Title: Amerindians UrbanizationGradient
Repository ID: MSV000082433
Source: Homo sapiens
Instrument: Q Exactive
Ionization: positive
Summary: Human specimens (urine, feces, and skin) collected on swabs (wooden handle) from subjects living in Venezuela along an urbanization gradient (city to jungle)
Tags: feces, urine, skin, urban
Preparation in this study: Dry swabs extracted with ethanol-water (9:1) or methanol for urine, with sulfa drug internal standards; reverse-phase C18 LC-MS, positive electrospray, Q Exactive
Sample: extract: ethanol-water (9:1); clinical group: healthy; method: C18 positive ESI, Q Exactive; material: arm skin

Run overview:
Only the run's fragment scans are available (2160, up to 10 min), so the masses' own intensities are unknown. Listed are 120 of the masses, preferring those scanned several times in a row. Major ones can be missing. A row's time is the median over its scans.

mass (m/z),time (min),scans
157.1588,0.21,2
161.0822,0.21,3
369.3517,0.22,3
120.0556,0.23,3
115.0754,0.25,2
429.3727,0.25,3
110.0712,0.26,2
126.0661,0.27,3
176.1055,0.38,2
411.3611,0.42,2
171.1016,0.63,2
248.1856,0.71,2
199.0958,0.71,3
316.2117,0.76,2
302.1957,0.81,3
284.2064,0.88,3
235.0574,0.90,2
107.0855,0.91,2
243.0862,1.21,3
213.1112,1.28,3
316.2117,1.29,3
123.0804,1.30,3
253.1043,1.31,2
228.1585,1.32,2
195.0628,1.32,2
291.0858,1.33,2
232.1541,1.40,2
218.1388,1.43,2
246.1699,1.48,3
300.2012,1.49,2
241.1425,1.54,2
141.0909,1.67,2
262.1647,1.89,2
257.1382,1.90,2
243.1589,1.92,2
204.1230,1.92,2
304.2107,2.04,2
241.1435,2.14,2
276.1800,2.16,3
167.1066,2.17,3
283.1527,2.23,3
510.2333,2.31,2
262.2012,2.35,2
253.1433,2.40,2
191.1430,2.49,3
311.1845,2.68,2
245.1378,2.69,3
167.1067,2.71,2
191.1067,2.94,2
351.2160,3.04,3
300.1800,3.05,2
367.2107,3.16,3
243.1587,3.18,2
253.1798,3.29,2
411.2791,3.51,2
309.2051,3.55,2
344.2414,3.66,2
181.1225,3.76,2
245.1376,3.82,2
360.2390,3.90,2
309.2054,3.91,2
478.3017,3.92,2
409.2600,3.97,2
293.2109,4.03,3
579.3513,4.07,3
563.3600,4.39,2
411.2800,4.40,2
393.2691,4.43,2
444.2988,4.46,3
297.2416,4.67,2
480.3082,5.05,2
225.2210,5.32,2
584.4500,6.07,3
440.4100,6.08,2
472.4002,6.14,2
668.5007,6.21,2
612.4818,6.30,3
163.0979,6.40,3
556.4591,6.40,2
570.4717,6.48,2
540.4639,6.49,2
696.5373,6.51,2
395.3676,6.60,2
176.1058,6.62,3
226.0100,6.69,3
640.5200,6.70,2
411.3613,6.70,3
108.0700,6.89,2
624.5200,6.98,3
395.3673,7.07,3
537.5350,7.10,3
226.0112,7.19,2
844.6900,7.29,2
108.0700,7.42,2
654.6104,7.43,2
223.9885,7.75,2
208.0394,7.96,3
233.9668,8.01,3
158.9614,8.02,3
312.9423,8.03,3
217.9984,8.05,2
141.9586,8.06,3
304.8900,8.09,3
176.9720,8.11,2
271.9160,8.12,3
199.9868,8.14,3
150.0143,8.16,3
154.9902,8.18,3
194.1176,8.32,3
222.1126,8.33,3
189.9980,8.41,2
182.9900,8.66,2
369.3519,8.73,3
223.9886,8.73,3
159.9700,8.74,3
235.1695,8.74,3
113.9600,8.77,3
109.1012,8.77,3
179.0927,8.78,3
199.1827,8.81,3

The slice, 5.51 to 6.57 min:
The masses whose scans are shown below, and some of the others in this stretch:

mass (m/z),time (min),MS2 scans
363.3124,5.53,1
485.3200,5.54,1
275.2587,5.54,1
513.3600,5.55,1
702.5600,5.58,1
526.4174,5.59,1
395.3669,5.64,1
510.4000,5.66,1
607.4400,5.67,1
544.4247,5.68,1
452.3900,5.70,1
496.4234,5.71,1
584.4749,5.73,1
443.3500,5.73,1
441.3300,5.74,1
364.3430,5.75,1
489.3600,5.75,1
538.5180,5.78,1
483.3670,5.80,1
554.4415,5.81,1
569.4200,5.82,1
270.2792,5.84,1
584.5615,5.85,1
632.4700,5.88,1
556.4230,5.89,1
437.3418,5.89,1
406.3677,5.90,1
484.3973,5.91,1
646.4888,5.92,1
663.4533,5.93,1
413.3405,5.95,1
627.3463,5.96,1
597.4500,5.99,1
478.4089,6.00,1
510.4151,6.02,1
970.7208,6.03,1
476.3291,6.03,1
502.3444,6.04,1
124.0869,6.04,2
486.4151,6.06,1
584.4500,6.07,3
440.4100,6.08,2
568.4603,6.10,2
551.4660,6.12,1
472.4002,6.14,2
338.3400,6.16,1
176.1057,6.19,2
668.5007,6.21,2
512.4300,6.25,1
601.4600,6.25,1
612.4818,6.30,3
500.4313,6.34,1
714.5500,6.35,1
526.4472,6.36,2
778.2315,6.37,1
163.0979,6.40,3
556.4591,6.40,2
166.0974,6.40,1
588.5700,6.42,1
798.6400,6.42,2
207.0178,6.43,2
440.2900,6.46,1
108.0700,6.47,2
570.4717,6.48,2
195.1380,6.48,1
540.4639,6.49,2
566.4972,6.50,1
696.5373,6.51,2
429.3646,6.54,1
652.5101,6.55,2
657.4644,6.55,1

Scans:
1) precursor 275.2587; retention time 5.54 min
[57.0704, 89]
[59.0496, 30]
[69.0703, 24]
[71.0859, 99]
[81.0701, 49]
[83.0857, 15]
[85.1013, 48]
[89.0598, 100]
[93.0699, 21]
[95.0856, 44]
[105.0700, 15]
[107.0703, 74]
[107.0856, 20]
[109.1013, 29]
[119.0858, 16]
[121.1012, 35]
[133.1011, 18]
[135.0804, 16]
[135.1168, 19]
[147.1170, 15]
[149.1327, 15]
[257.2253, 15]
Composition C16H35O3+; not identified further. (p = 0.91).
Chance of each structure for C16H34O3 [M+H]+:
- 2-(2-dodecoxyethoxy)ethanol, CCCCCCCCCCCCOCCOCCO (13%)
- other (87%)

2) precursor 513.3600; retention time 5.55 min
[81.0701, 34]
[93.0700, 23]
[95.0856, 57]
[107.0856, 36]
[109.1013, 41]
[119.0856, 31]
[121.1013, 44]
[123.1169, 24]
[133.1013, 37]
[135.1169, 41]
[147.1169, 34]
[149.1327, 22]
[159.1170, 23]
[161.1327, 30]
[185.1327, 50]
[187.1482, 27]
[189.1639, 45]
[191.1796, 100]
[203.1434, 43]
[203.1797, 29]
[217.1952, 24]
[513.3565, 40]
Level 4: C32H49O5+.

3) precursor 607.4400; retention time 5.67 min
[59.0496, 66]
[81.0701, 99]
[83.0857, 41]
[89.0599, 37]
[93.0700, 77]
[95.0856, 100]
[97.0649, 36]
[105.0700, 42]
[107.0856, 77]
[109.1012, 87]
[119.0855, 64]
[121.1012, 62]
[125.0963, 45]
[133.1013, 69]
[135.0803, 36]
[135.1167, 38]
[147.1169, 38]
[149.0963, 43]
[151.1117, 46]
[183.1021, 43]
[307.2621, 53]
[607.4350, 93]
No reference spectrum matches. Formula candidates: C32H63O10+ 0.53. The first would be C32H62O10 as [M+H]+. Small ions: 109.1012 C8H13+, 107.0856 C8H11+, 95.0856 C7H11+, 93.0700 C7H9+, 81.0701 C6H9+.

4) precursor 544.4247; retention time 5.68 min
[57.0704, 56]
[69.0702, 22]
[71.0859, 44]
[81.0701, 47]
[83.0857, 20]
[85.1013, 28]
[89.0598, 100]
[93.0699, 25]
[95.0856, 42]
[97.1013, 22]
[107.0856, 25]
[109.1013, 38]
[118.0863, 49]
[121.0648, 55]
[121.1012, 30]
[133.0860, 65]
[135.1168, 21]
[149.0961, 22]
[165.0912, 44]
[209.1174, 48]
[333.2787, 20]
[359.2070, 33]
Composition C30H58NO7+; not identified further. (p = 1.00)

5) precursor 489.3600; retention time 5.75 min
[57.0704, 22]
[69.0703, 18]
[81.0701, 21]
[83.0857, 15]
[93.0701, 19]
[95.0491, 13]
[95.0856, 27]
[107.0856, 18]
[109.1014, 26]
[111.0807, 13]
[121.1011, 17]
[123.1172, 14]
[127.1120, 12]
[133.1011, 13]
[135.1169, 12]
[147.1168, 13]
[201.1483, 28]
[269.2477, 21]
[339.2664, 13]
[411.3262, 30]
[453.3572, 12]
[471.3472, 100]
Tentative composition C30H49O5+. (p = 0.59)

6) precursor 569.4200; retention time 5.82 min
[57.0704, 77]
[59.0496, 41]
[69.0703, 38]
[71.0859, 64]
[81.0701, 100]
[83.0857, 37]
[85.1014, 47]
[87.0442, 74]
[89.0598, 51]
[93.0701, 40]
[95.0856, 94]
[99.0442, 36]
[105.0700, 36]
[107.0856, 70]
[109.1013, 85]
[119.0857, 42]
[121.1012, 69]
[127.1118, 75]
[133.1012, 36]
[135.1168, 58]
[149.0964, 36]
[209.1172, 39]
Ion C36H57O5+, likely [M+H]+ of C36H56O5; structure open. (p = 0.82)

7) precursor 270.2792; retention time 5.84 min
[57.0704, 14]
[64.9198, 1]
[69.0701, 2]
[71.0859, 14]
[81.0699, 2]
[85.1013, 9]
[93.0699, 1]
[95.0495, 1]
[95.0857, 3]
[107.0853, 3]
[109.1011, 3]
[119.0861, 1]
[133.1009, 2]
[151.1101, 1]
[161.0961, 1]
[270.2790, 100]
Composition C17H36NO+; not identified further. (p = 1.00)

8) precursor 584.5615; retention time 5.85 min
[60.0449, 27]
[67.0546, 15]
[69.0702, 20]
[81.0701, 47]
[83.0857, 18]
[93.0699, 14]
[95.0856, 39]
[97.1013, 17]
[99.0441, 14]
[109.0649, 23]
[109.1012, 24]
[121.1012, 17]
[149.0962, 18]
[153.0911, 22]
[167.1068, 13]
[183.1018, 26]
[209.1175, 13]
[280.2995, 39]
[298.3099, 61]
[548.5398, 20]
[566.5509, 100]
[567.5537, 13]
Ion C36H74NO4+, likely [M+H]+ of C36H73NO4; structure open. (p = 0.92) Likely class: Sphingolipids.

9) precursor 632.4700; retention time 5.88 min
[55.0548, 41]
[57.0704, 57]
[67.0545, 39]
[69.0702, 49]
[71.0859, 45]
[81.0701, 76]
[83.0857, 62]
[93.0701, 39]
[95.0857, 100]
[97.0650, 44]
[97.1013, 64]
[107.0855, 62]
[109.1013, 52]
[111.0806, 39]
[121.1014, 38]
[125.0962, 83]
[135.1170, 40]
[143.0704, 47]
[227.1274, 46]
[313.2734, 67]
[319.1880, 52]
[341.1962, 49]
Composition C34H66NO9+; not identified further. (p = 0.99)

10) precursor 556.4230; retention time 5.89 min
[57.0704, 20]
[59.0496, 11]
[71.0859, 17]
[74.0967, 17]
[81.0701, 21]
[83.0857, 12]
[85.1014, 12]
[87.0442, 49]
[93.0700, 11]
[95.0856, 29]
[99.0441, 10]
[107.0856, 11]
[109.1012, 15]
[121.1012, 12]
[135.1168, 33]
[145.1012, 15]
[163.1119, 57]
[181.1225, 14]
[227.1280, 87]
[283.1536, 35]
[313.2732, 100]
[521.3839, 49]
Ion C31H58NO7+, likely [M+NH4]+ of C31H54O7; structure open. (p = 0.99)

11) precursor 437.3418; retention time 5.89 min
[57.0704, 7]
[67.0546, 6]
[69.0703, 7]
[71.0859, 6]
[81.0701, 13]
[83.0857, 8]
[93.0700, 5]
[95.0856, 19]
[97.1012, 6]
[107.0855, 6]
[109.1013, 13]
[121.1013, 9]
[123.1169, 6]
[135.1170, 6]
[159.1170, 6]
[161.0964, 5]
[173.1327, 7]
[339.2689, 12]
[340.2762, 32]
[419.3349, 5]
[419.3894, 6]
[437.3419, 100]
Tentative composition C30H45O2+. (p = 0.77)

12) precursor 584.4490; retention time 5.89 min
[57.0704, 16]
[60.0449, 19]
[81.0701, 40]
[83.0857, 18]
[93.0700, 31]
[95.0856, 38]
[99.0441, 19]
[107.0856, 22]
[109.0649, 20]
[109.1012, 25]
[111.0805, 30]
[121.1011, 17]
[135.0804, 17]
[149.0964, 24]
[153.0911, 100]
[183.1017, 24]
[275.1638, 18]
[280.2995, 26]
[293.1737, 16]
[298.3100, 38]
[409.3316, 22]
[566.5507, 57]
Composition C33H62NO7+; not identified further. (p = 0.93)

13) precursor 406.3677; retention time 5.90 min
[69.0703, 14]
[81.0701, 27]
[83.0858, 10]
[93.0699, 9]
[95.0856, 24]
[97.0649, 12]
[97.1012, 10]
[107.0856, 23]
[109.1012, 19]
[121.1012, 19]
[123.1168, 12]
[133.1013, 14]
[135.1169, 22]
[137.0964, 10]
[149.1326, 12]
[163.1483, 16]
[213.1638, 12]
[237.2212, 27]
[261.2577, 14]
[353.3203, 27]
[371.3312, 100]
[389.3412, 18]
Composition C26H48NO2+; not identified further. (p = 0.99)

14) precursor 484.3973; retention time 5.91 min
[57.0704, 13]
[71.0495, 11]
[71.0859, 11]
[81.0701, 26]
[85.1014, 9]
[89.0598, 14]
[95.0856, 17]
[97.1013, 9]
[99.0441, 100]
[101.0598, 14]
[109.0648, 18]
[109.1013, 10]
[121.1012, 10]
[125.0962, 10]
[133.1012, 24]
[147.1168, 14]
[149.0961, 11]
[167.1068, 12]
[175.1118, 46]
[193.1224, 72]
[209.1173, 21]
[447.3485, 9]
Ion C28H54NO5+, likely [M+NH4]+ of C28H50O5; structure open. (p = 0.93)

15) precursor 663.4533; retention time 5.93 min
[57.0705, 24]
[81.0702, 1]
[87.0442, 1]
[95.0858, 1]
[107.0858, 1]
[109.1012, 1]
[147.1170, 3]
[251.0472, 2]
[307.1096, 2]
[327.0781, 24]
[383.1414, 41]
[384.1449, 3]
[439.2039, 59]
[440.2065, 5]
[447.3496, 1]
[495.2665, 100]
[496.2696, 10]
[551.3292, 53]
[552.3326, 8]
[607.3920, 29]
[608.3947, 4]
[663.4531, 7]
Level 2: Tris(2,4-di-tert-butylphenyl)phosphate | C42H63O4P | [M+H]+ | CC(C)(C)c1ccc(OP(=O)(Oc2ccc(C(C)(C)C)cc2C(C)(C)C)Oc2ccc(C(C)(C)C)cc2C(C)(C)C)c(C(C)(C)C)c1. Compound class: Organic acids and derivatives / Organic phosphoric acids and derivatives.

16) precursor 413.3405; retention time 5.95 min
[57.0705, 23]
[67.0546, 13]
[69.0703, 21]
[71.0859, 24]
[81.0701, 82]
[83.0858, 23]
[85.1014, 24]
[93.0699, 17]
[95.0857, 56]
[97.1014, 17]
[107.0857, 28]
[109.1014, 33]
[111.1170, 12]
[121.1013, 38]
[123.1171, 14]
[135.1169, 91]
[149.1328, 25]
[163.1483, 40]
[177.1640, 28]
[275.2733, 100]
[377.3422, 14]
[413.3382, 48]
Composition C28H45O2+; not identified further. (p = 0.96)

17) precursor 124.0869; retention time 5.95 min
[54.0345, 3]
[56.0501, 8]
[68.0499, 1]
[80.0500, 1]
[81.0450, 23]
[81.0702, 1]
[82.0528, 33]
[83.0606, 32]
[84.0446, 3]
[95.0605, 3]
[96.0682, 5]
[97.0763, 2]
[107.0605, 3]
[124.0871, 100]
Composition C6H10N3+; not identified further. (p = 1.00)

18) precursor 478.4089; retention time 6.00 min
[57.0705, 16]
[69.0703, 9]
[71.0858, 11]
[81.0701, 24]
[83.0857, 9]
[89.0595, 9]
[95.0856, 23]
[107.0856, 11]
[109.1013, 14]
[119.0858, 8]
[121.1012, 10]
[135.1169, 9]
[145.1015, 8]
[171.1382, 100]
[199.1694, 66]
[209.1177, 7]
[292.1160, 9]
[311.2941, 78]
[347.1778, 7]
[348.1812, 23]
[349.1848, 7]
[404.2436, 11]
Ion C26H56NO6+, likely [M+NH4]+ of C26H52O6; structure open. (p = 0.95). Likely class: Fatty Acyls.
Chance of each structure for C26H52O6 [M+NH4]+:
- 2-[2-[2-(2-octoxyethoxy)ethoxy]ethoxy]ethyl decanoate, CCCCCCCCCC(=O)OCCOCCOCCOCCOCCCCCCCC (7%)
- 2-[2-[2-(2-hydroxyethoxy)ethoxy]ethoxy]ethyl octadecanoate, CCCCCCCCCCCCCCCCCC(=O)OCCOCCOCCOCCO (6%)
- 2-[2-[2-(2-decoxyethoxy)ethoxy]ethoxy]ethyl octanoate, CCCCCCCCCCOCCOCCOCCOCCOC(=O)CCCCCCC (4%)
- other (83%)

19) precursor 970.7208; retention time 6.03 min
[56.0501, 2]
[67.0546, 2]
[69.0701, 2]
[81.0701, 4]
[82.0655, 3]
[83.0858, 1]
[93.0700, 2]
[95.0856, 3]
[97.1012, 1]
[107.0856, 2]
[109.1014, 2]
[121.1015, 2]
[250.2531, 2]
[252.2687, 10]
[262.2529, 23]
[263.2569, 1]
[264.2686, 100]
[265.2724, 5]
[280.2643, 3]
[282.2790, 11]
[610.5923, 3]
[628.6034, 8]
Ion C54H100NO13+, likely [M+H]+ of C54H99NO13; structure open. (p = 0.97) Likely class: Sphingolipids.

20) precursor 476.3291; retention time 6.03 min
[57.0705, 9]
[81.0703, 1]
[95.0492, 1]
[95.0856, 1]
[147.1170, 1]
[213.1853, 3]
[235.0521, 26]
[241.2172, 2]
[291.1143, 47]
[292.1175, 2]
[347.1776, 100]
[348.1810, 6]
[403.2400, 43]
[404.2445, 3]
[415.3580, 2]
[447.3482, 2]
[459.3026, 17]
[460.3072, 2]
Tentatively bis(2,4-ditert-butylphenyl) hydrogen phosphite, CC(C)(C)c1ccc(OP(O)Oc2ccc(C(C)(C)C)cc2C(C)(C)C)c(C(C)(C)C)c1 (C28H43O3P, [M+NH4]+). (p = 0.58). Likely class: Benzene and substituted derivatives.
Chance of each structure for C28H43O3P [M+NH4]+:
- bis(2,4-ditert-butylphenyl) hydrogen phosphite, CC(C)(C)c1ccc(OP(O)Oc2ccc(C(C)(C)C)cc2C(C)(C)C)c(C(C)(C)C)c1 (58%)
- other (42%)

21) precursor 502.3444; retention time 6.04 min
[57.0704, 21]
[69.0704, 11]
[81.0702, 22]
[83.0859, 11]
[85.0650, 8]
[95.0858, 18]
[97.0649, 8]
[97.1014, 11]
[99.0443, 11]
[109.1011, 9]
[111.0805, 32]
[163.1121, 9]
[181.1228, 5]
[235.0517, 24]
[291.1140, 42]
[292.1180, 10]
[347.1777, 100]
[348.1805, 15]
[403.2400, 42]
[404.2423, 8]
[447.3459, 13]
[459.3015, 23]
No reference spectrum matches. No formula scored well. Small ions: 99.0443 C5H7O2+, 95.0858 C7H11+, 81.0702 C6H9+, 69.0704 C5H9+, 57.0704 C4H9+.

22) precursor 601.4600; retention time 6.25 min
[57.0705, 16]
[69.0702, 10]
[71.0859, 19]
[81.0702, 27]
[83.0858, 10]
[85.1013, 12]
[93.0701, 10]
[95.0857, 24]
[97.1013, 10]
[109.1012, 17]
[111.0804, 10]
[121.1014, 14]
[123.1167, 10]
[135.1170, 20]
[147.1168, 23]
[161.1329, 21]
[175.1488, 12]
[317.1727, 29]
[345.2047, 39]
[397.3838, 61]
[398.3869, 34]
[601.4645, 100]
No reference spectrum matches. No formula scored well. Small ions: 161.1329 C12H17+, 147.1168 C11H15+, 135.1170 C10H15+, 95.0857 C7H11+, 81.0702 C6H9+.

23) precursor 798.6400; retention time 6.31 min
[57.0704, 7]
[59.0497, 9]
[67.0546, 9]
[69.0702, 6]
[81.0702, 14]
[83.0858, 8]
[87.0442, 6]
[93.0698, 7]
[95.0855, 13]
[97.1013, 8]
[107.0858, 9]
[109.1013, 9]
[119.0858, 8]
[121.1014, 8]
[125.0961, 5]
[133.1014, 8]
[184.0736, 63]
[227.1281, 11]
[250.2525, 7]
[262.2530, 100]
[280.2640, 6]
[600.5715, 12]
ether phosphatidylcholine; PC O-38:3; C46H88NO7P; [M+H]+.

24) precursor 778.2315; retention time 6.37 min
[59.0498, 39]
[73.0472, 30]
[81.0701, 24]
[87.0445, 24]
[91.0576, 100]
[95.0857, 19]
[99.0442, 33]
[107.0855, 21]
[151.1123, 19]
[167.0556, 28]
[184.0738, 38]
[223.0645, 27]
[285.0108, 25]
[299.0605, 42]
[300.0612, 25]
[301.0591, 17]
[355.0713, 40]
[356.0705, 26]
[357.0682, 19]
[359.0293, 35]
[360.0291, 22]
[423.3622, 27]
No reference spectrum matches. No formula scored well. Small ions: 107.0855 C8H11+, 95.0857 C7H11+, 87.0445 C4H7O2+, 81.0701 C6H9+, 59.0498 C3H7O+.

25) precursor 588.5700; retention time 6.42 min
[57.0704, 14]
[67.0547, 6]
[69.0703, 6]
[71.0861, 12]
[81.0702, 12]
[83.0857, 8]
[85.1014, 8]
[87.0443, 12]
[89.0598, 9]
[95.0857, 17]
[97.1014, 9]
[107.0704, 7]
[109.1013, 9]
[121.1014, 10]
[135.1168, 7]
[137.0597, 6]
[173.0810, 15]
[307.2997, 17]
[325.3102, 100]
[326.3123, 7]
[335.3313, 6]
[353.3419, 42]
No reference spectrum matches. Formula candidates: C39H74NO2+ 0.54. Small ions: 95.0857 C7H11+, 87.0443 C4H7O2+, 81.0702 C6H9+, 71.0861 C5H11+, 57.0704 C4H9+.

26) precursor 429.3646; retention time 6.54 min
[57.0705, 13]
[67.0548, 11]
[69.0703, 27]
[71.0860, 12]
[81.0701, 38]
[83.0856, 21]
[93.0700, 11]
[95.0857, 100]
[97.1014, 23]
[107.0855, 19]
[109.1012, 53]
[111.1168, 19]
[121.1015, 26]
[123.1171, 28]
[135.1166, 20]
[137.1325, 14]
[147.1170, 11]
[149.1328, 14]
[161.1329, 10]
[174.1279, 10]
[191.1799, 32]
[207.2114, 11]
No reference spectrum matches. No formula scored well. Small ions: 123.1171 C9H15+, 109.1012 C8H13+, 95.0857 C7H11+, 81.0701 C6H9+, 69.0703 C5H9+.

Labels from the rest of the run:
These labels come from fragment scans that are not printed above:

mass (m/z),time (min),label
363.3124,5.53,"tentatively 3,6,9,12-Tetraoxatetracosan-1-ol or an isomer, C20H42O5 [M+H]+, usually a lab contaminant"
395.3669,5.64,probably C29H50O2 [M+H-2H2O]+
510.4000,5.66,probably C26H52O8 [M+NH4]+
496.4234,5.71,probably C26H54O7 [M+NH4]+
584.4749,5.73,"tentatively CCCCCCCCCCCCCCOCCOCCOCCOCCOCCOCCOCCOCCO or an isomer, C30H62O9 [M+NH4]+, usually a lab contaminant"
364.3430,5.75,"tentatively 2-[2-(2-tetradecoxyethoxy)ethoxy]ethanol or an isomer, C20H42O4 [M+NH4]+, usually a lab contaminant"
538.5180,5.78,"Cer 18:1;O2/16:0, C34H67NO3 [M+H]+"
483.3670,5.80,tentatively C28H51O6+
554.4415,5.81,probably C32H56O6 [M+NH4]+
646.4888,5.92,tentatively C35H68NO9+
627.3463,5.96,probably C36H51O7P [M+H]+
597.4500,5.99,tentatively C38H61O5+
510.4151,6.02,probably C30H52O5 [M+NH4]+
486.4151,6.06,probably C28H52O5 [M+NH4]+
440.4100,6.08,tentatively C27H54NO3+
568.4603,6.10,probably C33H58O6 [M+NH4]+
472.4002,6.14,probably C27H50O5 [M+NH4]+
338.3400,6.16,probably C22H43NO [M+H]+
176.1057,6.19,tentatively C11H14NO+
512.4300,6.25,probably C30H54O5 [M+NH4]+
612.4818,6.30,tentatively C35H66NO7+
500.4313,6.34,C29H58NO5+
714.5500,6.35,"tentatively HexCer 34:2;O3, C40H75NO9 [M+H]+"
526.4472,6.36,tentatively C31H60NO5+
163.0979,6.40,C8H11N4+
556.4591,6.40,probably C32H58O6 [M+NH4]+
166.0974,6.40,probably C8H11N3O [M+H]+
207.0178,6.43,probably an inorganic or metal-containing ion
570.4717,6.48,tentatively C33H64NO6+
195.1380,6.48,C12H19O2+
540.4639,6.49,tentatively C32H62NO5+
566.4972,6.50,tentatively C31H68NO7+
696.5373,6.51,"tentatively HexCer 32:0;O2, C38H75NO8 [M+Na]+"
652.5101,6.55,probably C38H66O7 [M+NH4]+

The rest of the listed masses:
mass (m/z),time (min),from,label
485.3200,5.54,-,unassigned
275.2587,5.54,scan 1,C16H35O3+
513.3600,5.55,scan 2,C32H49O5+
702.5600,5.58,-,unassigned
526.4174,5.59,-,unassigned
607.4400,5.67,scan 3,unassigned
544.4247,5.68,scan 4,C30H58NO7+
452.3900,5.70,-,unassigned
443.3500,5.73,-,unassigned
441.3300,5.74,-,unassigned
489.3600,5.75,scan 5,tentatively C30H49O5+
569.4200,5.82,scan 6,probably C36H56O5 [M+H]+
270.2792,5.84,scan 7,C17H36NO+
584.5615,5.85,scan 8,probably C36H73NO4 [M+H]+
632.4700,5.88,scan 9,C34H66NO9+
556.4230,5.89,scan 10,probably C31H54O7 [M+NH4]+
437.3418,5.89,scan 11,tentatively C30H45O2+
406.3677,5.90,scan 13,C26H48NO2+
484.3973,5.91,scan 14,probably C28H50O5 [M+NH4]+
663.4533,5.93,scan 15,"putatively Tris(2,4-di-tert-butylphenyl)phosphate, C42H63O4P [M+H]+, usually a lab contaminant"
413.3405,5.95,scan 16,C28H45O2+
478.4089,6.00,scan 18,probably C26H52O6 [M+NH4]+
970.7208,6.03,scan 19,probably C54H99NO13 [M+H]+
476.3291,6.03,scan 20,"tentatively bis(2,4-ditert-butylphenyl) hydrogen phosphite, C28H43O3P [M+NH4]+, usually a lab contaminant"
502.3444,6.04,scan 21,unassigned
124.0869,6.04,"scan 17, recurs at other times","C6H10N3+ (perhaps background, or a peak's tail)"
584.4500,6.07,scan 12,C33H62NO7+
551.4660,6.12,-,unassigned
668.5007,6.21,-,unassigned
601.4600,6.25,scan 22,unassigned
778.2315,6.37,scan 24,unassigned
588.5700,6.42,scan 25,unassigned
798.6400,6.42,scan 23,"PC O-38:3, C46H88NO7P [M+H]+"
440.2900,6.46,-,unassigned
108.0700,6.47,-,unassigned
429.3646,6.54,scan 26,unassigned
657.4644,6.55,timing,probably [M+Na]+ of the molecule that gives 652.5101 (C38H66O7)

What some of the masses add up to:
- At 6.55 min, 2 masses probably come from one molecule, C38H66O7: 652.5101 [M+NH4]+ and 657.4644 [M+Na]+.